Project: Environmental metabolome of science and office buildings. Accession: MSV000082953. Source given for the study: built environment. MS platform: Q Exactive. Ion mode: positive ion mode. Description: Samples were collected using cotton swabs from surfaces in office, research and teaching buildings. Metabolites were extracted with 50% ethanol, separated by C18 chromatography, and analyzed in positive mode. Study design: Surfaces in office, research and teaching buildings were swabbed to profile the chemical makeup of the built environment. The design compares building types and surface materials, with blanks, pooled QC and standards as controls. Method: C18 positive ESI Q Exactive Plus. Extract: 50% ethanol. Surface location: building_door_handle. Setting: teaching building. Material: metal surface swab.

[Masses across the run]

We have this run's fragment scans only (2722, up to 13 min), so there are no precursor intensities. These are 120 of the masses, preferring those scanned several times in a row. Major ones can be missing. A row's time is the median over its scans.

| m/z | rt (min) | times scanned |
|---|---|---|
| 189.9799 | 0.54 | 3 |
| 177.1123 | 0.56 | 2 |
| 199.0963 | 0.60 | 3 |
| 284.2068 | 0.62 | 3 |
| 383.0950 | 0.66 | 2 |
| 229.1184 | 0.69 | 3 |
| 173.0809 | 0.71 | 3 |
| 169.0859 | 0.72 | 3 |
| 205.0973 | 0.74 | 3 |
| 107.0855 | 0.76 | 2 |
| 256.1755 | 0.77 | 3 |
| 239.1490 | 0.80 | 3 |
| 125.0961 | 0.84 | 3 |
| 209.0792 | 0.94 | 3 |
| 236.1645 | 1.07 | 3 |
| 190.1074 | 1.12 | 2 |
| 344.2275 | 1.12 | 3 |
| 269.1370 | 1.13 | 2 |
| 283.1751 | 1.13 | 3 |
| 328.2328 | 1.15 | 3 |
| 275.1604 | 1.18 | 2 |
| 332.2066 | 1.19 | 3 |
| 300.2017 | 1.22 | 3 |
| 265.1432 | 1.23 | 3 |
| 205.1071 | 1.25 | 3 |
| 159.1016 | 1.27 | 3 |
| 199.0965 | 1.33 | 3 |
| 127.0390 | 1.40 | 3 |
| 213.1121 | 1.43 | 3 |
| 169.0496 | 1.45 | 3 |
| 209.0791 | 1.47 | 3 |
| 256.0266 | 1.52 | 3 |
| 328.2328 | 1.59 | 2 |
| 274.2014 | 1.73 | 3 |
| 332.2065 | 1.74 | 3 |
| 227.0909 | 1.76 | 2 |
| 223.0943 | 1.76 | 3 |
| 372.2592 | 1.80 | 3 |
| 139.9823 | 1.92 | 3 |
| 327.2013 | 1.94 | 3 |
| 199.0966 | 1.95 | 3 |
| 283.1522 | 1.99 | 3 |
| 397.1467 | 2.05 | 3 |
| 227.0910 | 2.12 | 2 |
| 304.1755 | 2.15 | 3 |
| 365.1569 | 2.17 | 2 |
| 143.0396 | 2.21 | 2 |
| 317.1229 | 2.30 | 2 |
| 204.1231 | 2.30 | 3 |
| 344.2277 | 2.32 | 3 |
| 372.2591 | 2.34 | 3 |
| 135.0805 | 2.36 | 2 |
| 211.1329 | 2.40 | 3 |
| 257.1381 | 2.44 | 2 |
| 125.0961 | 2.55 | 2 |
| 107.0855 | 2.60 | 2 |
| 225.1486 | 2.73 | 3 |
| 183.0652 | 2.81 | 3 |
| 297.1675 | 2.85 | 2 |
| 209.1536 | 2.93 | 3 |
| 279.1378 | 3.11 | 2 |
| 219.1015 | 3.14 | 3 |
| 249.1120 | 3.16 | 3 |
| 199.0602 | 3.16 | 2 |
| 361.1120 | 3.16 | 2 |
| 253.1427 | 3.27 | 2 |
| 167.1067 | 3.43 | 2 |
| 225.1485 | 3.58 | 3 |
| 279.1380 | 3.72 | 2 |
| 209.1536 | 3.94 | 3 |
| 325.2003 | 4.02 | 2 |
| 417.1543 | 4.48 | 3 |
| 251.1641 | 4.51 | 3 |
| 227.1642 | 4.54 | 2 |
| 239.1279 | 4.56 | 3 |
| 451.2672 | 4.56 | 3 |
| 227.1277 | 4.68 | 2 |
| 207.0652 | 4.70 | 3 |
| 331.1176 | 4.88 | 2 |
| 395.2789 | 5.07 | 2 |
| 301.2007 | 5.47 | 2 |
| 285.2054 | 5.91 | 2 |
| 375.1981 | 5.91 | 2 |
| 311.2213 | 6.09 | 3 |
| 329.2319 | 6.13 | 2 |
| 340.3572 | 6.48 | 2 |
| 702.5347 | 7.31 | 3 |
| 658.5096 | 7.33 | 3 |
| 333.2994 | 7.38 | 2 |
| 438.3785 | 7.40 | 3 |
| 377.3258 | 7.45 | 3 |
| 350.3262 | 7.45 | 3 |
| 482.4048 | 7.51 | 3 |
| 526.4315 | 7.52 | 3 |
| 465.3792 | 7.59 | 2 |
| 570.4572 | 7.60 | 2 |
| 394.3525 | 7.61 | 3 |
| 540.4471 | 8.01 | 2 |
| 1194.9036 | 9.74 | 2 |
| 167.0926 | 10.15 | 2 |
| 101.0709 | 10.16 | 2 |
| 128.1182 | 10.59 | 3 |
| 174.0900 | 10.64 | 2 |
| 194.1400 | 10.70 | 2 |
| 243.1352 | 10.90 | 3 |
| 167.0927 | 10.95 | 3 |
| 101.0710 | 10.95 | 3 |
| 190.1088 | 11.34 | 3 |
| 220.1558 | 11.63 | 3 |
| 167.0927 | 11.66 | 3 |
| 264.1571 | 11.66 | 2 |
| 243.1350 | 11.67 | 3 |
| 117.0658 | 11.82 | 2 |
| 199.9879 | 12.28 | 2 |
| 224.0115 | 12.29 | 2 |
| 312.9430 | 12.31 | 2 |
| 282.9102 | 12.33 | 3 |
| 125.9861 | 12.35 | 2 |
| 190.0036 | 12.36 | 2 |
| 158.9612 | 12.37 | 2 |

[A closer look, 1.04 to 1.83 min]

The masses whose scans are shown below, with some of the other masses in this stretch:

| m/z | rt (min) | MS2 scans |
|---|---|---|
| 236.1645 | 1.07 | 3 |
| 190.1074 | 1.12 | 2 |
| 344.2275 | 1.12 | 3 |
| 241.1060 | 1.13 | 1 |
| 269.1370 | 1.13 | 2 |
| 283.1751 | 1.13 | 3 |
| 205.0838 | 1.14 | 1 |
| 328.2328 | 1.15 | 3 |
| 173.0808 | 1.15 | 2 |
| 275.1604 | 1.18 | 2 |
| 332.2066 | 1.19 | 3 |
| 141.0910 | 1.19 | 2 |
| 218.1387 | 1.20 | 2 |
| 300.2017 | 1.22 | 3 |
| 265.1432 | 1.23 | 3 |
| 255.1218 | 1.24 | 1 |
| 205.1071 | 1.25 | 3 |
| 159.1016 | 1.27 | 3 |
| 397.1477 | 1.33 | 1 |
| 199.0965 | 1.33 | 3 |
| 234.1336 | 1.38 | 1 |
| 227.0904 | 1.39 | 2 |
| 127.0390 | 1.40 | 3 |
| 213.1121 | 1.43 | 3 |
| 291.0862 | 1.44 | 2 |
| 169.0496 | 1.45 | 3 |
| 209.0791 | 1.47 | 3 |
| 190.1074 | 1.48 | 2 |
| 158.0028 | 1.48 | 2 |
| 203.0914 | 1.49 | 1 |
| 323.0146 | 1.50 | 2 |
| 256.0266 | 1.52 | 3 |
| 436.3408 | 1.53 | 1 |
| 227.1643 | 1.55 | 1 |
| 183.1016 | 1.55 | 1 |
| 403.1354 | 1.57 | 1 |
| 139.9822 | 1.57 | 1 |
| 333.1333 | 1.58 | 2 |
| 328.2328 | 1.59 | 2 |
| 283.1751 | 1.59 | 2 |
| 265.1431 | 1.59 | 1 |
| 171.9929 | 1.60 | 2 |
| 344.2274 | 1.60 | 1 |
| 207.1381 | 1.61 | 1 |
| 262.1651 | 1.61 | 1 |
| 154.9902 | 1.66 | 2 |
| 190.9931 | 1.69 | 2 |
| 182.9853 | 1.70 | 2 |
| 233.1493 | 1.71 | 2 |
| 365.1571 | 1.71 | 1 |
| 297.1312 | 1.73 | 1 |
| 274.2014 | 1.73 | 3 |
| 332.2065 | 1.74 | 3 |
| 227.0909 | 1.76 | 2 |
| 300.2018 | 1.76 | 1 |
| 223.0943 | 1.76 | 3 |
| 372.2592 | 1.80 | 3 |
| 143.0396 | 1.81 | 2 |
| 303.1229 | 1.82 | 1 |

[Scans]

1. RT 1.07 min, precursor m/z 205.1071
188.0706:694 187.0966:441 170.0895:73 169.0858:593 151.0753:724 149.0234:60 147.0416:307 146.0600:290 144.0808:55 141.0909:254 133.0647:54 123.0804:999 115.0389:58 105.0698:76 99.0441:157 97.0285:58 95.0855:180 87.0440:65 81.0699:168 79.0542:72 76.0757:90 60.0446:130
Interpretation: Likely formula C9H16O5 ([M+H]+, ion C9H17O5+). Estimated probability 0.97.
Structure candidates for C9H16O5 [M+H]+, most likely first: 4-hydroxynonanedioic acid, O=C(O)CCCCC(O)CCC(=O)O, p=0.13; not listed, p=0.87
Peak formulas, by exact mass: 79.0542 C6H7+; 81.0699 C6H9+; 87.0440 C4H7O2+; 95.0855 C7H11+; 97.0285 C5H5O2+; 99.0441 C5H7O2+; 105.0698 C8H9+; 115.0389 C5H7O3+; 123.0804 C8H11O+; 133.0647 C9H9O+; 141.0909 C8H13O2+; 151.0753 C9H11O2+; 169.0858 C9H13O3+; 187.0966 C9H15O4+

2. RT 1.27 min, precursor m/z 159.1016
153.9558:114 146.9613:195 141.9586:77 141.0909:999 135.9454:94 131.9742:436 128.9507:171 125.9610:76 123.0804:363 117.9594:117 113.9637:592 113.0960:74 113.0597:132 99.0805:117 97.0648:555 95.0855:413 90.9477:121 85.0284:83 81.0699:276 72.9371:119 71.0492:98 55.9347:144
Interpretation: Likely formula C8H14O3 ([M+H]+, ion C8H15O3+). Estimated probability 0.96.
Peak formulas, by exact mass: 71.0492 C4H7O+; 81.0699 C6H9+; 85.0284 C4H5O2+; 95.0855 C7H11+; 97.0648 C6H9O+; 99.0805 C6H11O+; 113.0597 C6H9O2+; 113.0960 C7H13O+; 123.0804 C8H11O+; 141.0909 C8H13O2+

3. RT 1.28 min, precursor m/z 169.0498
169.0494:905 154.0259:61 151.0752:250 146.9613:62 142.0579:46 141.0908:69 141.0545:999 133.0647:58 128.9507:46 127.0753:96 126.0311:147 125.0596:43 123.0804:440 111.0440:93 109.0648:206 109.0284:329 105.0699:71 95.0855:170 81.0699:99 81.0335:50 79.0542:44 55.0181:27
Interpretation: Likely formula C8H8O4 ([M+H]+, ion C8H9O4+). Estimated probability 0.98.
Structure candidates for C8H8O4 [M+H]+, most likely first: 2,6-Dimethoxyquinone, COC1=CC(=O)C=C(OC)C1=O, p=0.18; 2,5-Dimethoxy-1,4-benzoquinone, COC1=CC(=O)C(OC)=CC1=O, p=0.14; 4,5-dimethoxycyclohexa-3,5-diene-1,2-dione, COC1=CC(=O)C(=O)C=C1OC, p=0.05; 3,5-dimethoxycyclohexa-3,5-diene-1,2-dione, COC1=CC(=O)C(=O)C(OC)=C1, p=0.04; not listed, p=0.59
Peak formulas, by exact mass: 79.0542 C6H7+; 81.0335 C5H5O+; 81.0699 C6H9+; 109.0284 C6H5O2+; 111.0440 C6H7O2+; 125.0596 C7H9O2+; 126.0311 C6H6O3+•; 141.0545 C7H9O3+; 169.0494 precursor

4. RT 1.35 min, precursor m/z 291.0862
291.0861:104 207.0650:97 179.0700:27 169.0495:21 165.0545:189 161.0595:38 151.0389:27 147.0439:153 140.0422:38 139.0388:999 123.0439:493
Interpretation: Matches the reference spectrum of epicatechin. Formula C15H14O6, ion [M+H]+, structure Oc1cc(O)c2c(c1)OC(c1ccc(O)c(O)c1)C(O)C2. The isomer 3`,4,4`,5,7-Pentahydroxyflavan (Oc1cc(O)c2c(c1)OC(c1ccc(O)c(O)c1)CC2O) fits about as well. Belongs to Flavonoids.
Peak formulas, by exact mass: 123.0439 C7H7O2+; 139.0388 C7H7O3+; 147.0439 C9H7O2+; 151.0389 C8H7O3+; 161.0595 C10H9O2+; 165.0545 C9H9O3+; 169.0495 C8H9O4+; 179.0700 C10H11O3+; 207.0650 C11H11O4+; 291.0861 precursor

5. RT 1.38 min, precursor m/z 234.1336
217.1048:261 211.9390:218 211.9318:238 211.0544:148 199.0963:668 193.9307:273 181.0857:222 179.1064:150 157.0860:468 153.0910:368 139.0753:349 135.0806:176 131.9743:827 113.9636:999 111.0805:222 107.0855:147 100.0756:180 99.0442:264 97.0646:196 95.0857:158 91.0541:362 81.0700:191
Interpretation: Best ion formula, uncertain: C10H20NO5+. Estimated probability 0.59.
Peak formulas, by exact mass: 81.0700 C6H9+; 91.0541 C7H7+; 95.0857 C7H11+; 97.0646 C6H9O+; 99.0442 C5H7O2+; 100.0756 C5H10NO+; 107.0855 C8H11+; 111.0805 C7H11O+; 135.0806 C9H11O+; 139.0753 C8H11O2+; 153.0910 C9H13O2+; 157.0860 C8H13O3+; 181.0857 C10H13O3+; 199.0963 C10H15O4+

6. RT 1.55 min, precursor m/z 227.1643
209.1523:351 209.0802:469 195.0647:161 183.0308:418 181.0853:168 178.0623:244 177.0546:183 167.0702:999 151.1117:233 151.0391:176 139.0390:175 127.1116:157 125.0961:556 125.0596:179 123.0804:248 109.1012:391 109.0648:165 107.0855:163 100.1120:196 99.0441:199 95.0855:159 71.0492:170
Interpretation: Likely formula C13H22O3 ([M+H]+, ion C13H23O3+).

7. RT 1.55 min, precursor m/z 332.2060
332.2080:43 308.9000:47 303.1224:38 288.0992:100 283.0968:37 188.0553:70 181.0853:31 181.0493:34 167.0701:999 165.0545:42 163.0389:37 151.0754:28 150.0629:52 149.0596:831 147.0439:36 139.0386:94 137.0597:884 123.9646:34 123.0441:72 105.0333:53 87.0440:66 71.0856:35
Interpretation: Best ion formula, uncertain: C16H30NO6+. This scan alone may not settle the call. Estimated probability 0.69.
Peak formulas, by exact mass: 87.0440 C4H7O2+; 105.0333 C7H5O+; 123.0441 C7H7O2+; 137.0597 C8H9O2+; 139.0386 C7H7O3+; 149.0596 C9H9O2+; 165.0545 C9H9O3+; 167.0701 C9H11O3+; 188.0553 C7H10NO5+; 332.2080 precursor

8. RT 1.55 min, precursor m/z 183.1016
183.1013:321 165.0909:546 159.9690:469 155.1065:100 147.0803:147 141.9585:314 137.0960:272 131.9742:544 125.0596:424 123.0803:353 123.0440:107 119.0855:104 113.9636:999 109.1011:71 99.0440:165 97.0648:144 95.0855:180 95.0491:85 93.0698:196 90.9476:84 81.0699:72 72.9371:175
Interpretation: Likely formula C10H14O3 ([M+H]+, ion C10H15O3+). Estimated probability 0.80.
Peak formulas, by exact mass: 81.0699 C6H9+; 93.0698 C7H9+; 95.0491 C6H7O+; 95.0855 C7H11+; 97.0648 C6H9O+; 99.0440 C5H7O2+; 109.1011 C8H13+; 119.0855 C9H11+; 123.0440 C7H7O2+; 123.0803 C8H11O+; 125.0596 C7H9O2+; 137.0960 C9H13O+; 147.0803 C10H11O+; 155.1065 C9H15O2+; 165.0909 C10H13O2+; 183.1013 precursor

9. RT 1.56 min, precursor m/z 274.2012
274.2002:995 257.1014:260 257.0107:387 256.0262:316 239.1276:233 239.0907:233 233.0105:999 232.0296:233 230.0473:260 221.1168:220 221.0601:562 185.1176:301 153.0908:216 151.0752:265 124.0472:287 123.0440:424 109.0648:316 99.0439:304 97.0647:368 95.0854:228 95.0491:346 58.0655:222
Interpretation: Best ion formula, uncertain: C14H28NO4+.

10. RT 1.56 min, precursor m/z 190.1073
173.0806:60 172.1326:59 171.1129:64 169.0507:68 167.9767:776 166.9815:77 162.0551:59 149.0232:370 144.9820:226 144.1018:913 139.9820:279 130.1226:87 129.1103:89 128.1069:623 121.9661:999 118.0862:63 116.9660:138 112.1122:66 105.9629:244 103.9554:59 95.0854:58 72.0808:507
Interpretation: Composition C8H16NO4+; not identified further. Much of the strong signal is not assigned to this ion.

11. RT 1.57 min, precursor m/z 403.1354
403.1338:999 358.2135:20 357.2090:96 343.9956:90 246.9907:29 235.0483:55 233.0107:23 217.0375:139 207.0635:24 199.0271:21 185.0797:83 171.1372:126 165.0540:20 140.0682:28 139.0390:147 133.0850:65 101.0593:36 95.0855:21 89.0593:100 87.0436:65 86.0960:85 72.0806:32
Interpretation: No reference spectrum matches. No confident formula. Low-mass fragments fit 139.0390 C7H7O3+, 95.0855 C7H11+, 89.0593 C4H9O2+, 87.0436 C4H7O2+, 86.0960 C5H12N+, 72.0806 C4H10N+. Possible markers: 89.0593 (polyethylene glycol unit), 86.0960 (leucine or isoleucine immonium).

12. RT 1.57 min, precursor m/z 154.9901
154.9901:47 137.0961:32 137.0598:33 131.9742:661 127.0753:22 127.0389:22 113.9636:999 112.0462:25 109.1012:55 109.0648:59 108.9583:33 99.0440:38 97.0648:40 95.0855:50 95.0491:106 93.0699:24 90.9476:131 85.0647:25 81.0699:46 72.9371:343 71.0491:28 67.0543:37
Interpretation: Reads as inorganic or metal-containing ion. Estimated probability 0.80.

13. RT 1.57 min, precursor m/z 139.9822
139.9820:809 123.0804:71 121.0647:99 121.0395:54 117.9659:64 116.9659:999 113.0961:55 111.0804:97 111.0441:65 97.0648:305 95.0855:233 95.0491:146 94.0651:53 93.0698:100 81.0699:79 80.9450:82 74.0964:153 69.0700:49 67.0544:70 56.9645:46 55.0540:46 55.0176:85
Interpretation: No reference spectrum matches. No confident formula.

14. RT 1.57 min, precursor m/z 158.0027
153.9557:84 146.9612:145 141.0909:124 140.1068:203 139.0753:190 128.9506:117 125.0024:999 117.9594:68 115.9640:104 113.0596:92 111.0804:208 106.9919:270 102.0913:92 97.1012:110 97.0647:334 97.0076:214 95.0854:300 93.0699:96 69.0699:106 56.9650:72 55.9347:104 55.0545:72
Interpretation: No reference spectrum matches. No confident formula.

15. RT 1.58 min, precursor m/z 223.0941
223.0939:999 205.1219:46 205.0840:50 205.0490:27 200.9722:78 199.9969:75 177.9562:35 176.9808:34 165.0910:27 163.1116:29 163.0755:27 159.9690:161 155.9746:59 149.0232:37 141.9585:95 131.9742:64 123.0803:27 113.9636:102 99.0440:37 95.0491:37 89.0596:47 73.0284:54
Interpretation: Composition C10H16NaO4+; not identified further. Another ion of the same compound would help confirm this.

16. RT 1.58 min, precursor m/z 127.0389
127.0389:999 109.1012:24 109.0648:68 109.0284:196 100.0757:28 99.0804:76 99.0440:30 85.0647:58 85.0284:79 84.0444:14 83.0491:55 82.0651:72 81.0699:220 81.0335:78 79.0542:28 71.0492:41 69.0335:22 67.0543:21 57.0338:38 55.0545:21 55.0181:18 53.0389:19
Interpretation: Composition C6H7O3+; not identified further.

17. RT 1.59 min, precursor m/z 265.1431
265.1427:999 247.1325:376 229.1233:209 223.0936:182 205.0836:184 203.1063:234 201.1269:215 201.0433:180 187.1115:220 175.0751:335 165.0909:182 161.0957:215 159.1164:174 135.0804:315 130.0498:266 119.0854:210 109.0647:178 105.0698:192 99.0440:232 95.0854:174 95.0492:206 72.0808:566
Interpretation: Composition C15H21O4+; not identified further. Estimated probability 1.00.
Peak formulas, by exact mass: 95.0492 C6H7O+; 95.0854 C7H11+; 99.0440 C5H7O2+; 105.0698 C8H9+; 109.0647 C7H9O+; 119.0854 C9H11+; 135.0804 C9H11O+; 159.1164 C12H15+; 161.0957 C11H13O+; 165.0909 C10H13O2+; 175.0751 C11H11O2+; 187.1115 C13H15O+; 201.1269 C14H17O+; 203.1063 C13H15O2+; 247.1325 C15H19O3+; 265.1427 precursor

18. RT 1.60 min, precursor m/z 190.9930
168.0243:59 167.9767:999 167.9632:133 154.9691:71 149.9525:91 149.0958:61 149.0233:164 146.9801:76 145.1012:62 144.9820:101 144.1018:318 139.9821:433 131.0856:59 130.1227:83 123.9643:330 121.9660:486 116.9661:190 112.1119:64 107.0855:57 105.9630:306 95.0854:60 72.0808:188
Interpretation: Reads as inorganic or metal-containing ion. This scan alone may not settle the call. Estimated probability 0.78.

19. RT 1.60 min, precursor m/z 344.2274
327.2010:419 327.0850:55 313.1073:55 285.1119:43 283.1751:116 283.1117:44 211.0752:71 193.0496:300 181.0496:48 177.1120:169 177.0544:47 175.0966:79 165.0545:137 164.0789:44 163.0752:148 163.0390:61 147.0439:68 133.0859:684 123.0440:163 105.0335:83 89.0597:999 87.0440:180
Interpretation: [M+NH4]+ of C14H30O8, probably heptaethylene glycol, OCCOCCOCCOCCOCCOCCOCCO. Estimated probability 0.79.
Structure candidates for C14H30O8 [M+NH4]+, most likely first: heptaethylene glycol, OCCOCCOCCOCCOCCOCCOCCO, p=0.79; not listed, p=0.21
Peak formulas, by exact mass: 87.0440 C4H7O2+; 89.0597 C4H9O2+ (*CCOCCO); 105.0335 C7H5O+; 123.0440 C7H7O2+; 133.0859 C6H13O3+ (*CCOCCOCCO); 147.0439 C9H7O2+; 163.0752 C10H11O2+; 165.0545 C9H9O3+; 175.0966 C8H15O4+; 177.1120 C8H17O4+ (*CCOCCOCCOCCO); 283.1751 C12H27O7+ (*OCCOCCOCCOCCOCCOCCO); 327.2010 C14H31O8+

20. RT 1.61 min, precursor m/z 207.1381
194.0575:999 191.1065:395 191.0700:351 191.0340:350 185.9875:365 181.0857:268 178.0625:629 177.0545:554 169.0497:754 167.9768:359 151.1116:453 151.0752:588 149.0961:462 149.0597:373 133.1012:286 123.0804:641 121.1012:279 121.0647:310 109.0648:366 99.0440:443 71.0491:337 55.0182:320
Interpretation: Composition C13H19O2+; not identified further. This scan alone may not settle the call. Estimated probability 0.98.
Peak formulas, by exact mass: 55.0182 C3H3O+; 71.0491 C4H7O+; 99.0440 C5H7O2+; 109.0648 C7H9O+; 121.0647 C8H9O+; 121.1012 C9H13+; 123.0804 C8H11O+; 133.1012 C10H13+; 149.0597 C9H9O2+; 149.0961 C10H13O+; 151.0752 C9H11O2+; 151.1116 C10H15O+; 191.1065 C12H15O2+

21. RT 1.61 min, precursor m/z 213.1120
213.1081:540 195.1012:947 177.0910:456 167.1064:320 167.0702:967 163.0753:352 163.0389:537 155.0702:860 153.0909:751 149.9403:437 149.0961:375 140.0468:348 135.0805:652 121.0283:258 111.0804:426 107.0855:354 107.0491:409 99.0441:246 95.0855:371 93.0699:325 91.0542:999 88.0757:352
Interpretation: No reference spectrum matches. No confident formula. Precursor loses H2O to 195.1012, 2 H2O to 177.0910, C2H6O to 167.0702, C2H4O2 to 153.0909. Low-mass fragments fit 155.0702 C8H11O3+, 149.0961 C10H13O+, 135.0805 C9H11O+, 111.0804 C7H11O+, 107.0855 C8H11+, 107.0491 C7H7O+, 99.0441 C5H7O2+, 95.0855 C7H11+, 93.0699 C7H9+, 91.0542 C7H7+, 88.0757 C4H10NO+. Possible markers: 91.0542 (benzyl or tropylium).

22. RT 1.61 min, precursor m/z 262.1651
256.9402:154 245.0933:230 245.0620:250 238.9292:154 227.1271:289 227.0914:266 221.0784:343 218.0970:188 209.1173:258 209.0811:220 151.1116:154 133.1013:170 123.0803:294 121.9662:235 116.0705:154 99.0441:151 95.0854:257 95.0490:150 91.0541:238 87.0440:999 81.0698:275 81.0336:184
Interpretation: Likely formula C12H20O5 ([M+NH4]+, ion C12H24NO5+). This scan alone may not settle the call. Estimated probability 0.89.
Peak formulas, by exact mass: 81.0336 C5H5O+; 81.0698 C6H9+; 87.0440 C4H7O2+; 91.0541 C7H7+; 95.0490 C6H7O+; 95.0854 C7H11+; 99.0441 C5H7O2+; 123.0803 C8H11O+; 133.1013 C10H13+; 151.1116 C10H15O+; 209.1173 C12H17O3+; 227.1271 C12H19O4+

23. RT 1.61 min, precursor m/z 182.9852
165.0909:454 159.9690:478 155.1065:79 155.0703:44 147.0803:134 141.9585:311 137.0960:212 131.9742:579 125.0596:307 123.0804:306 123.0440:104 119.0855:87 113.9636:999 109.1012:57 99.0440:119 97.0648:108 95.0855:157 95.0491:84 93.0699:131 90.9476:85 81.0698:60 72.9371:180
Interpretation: Reads as iron adduct ion (FeC5H7N2O2+). Estimated probability 0.93.

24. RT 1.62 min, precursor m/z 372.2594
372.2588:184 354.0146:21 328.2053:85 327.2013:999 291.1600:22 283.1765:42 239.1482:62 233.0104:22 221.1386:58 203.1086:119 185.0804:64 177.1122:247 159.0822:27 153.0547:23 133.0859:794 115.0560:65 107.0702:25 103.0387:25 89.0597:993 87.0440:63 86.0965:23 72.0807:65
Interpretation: Likely formula C16H34O8 ([M+NH4]+, ion C16H38NO8+). Estimated probability 0.86. Likely class: Organooxygen compounds.
Peak formulas, by exact mass: 87.0440 C4H7O2+; 89.0597 C4H9O2+; 133.0859 C6H13O3+; 177.1122 C8H17O4+; 185.0804 C9H13O4+; 239.1482 C10H23O6+; 327.2013 C14H31O8+; 372.2588 precursor

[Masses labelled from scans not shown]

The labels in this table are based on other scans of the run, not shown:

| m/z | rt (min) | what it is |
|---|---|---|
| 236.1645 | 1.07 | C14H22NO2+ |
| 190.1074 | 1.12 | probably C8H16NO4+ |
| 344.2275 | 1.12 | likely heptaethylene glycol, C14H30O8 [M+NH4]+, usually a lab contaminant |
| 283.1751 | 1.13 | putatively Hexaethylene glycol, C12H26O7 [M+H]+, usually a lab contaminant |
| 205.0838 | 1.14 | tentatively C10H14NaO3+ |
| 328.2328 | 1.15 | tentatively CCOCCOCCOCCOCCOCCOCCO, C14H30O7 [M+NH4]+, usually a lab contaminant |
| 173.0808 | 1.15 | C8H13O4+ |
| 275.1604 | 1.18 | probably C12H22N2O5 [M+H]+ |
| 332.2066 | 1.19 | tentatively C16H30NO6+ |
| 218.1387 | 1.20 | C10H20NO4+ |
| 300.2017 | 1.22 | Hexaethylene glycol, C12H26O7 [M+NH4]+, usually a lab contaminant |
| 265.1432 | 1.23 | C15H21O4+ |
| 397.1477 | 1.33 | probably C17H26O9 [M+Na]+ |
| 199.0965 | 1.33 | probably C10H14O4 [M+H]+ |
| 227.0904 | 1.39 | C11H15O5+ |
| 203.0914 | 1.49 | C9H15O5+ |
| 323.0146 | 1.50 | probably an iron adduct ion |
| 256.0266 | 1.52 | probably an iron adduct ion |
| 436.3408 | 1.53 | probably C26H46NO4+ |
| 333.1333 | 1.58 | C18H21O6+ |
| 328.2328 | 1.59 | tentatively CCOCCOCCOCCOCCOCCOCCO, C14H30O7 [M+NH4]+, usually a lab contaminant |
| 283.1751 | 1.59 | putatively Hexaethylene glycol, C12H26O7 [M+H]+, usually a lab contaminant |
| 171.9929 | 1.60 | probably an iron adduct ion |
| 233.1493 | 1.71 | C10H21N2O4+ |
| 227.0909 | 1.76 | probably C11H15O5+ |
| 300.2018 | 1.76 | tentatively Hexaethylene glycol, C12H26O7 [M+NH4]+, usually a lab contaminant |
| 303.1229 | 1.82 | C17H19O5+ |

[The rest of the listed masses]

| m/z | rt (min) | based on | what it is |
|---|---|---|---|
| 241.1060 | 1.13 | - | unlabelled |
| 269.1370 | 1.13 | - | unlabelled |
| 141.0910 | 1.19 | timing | probably [M+H-H2O]+ of the molecule that gives 159.1016 (C8H14O3) |
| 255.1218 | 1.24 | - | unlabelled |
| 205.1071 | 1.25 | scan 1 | probably C9H16O5 [M+H]+ |
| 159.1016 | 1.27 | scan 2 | probably C8H14O3 [M+H]+ |
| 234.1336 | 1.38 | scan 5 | tentatively C10H20NO5+ |
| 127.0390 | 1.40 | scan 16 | probably C6H7O3+ |
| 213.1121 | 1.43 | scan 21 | unlabelled |
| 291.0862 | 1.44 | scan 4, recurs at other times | putatively epicatechin or an isomer, C15H14O6 [M+H]+ (perhaps background, or a peak's tail) |
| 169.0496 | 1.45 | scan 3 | probably C8H8O4 [M+H]+ |
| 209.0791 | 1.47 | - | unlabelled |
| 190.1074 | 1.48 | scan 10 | probably C8H16NO4+ (the spectrum may be mixed) |
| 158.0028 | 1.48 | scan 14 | unlabelled |
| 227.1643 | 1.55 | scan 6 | probably C13H22O3 [M+H]+ |
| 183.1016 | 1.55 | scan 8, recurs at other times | probably C10H14O3 [M+H]+ (perhaps background, or a peak's tail) |
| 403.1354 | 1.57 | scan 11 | unlabelled |
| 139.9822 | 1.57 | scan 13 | unlabelled |
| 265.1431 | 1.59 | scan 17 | C15H21O4+ |
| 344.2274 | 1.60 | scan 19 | likely heptaethylene glycol, C14H30O8 [M+NH4]+, usually a lab contaminant |
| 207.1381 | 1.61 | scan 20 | probably C13H19O2+ |
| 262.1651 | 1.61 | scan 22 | probably C12H20O5 [M+NH4]+ |
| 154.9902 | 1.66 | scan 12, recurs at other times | probably an inorganic or metal-containing ion (perhaps background, or a peak's tail) |
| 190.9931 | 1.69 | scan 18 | probably an inorganic or metal-containing ion |
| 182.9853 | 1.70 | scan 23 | probably an iron adduct ion |
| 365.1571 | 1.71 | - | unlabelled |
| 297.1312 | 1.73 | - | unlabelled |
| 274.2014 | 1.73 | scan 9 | tentatively C14H28NO4+ |
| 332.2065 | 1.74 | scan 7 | tentatively C16H30NO6+ |
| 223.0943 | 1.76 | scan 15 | probably C10H16NaO4+ |
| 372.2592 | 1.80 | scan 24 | probably C16H34O8 [M+NH4]+ |
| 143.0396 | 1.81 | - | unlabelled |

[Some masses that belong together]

- At 1.27 min, 2 masses probably come from one molecule, C8H14O3: 159.1016 [M+H]+ and 141.0910 [M+H-H2O]+.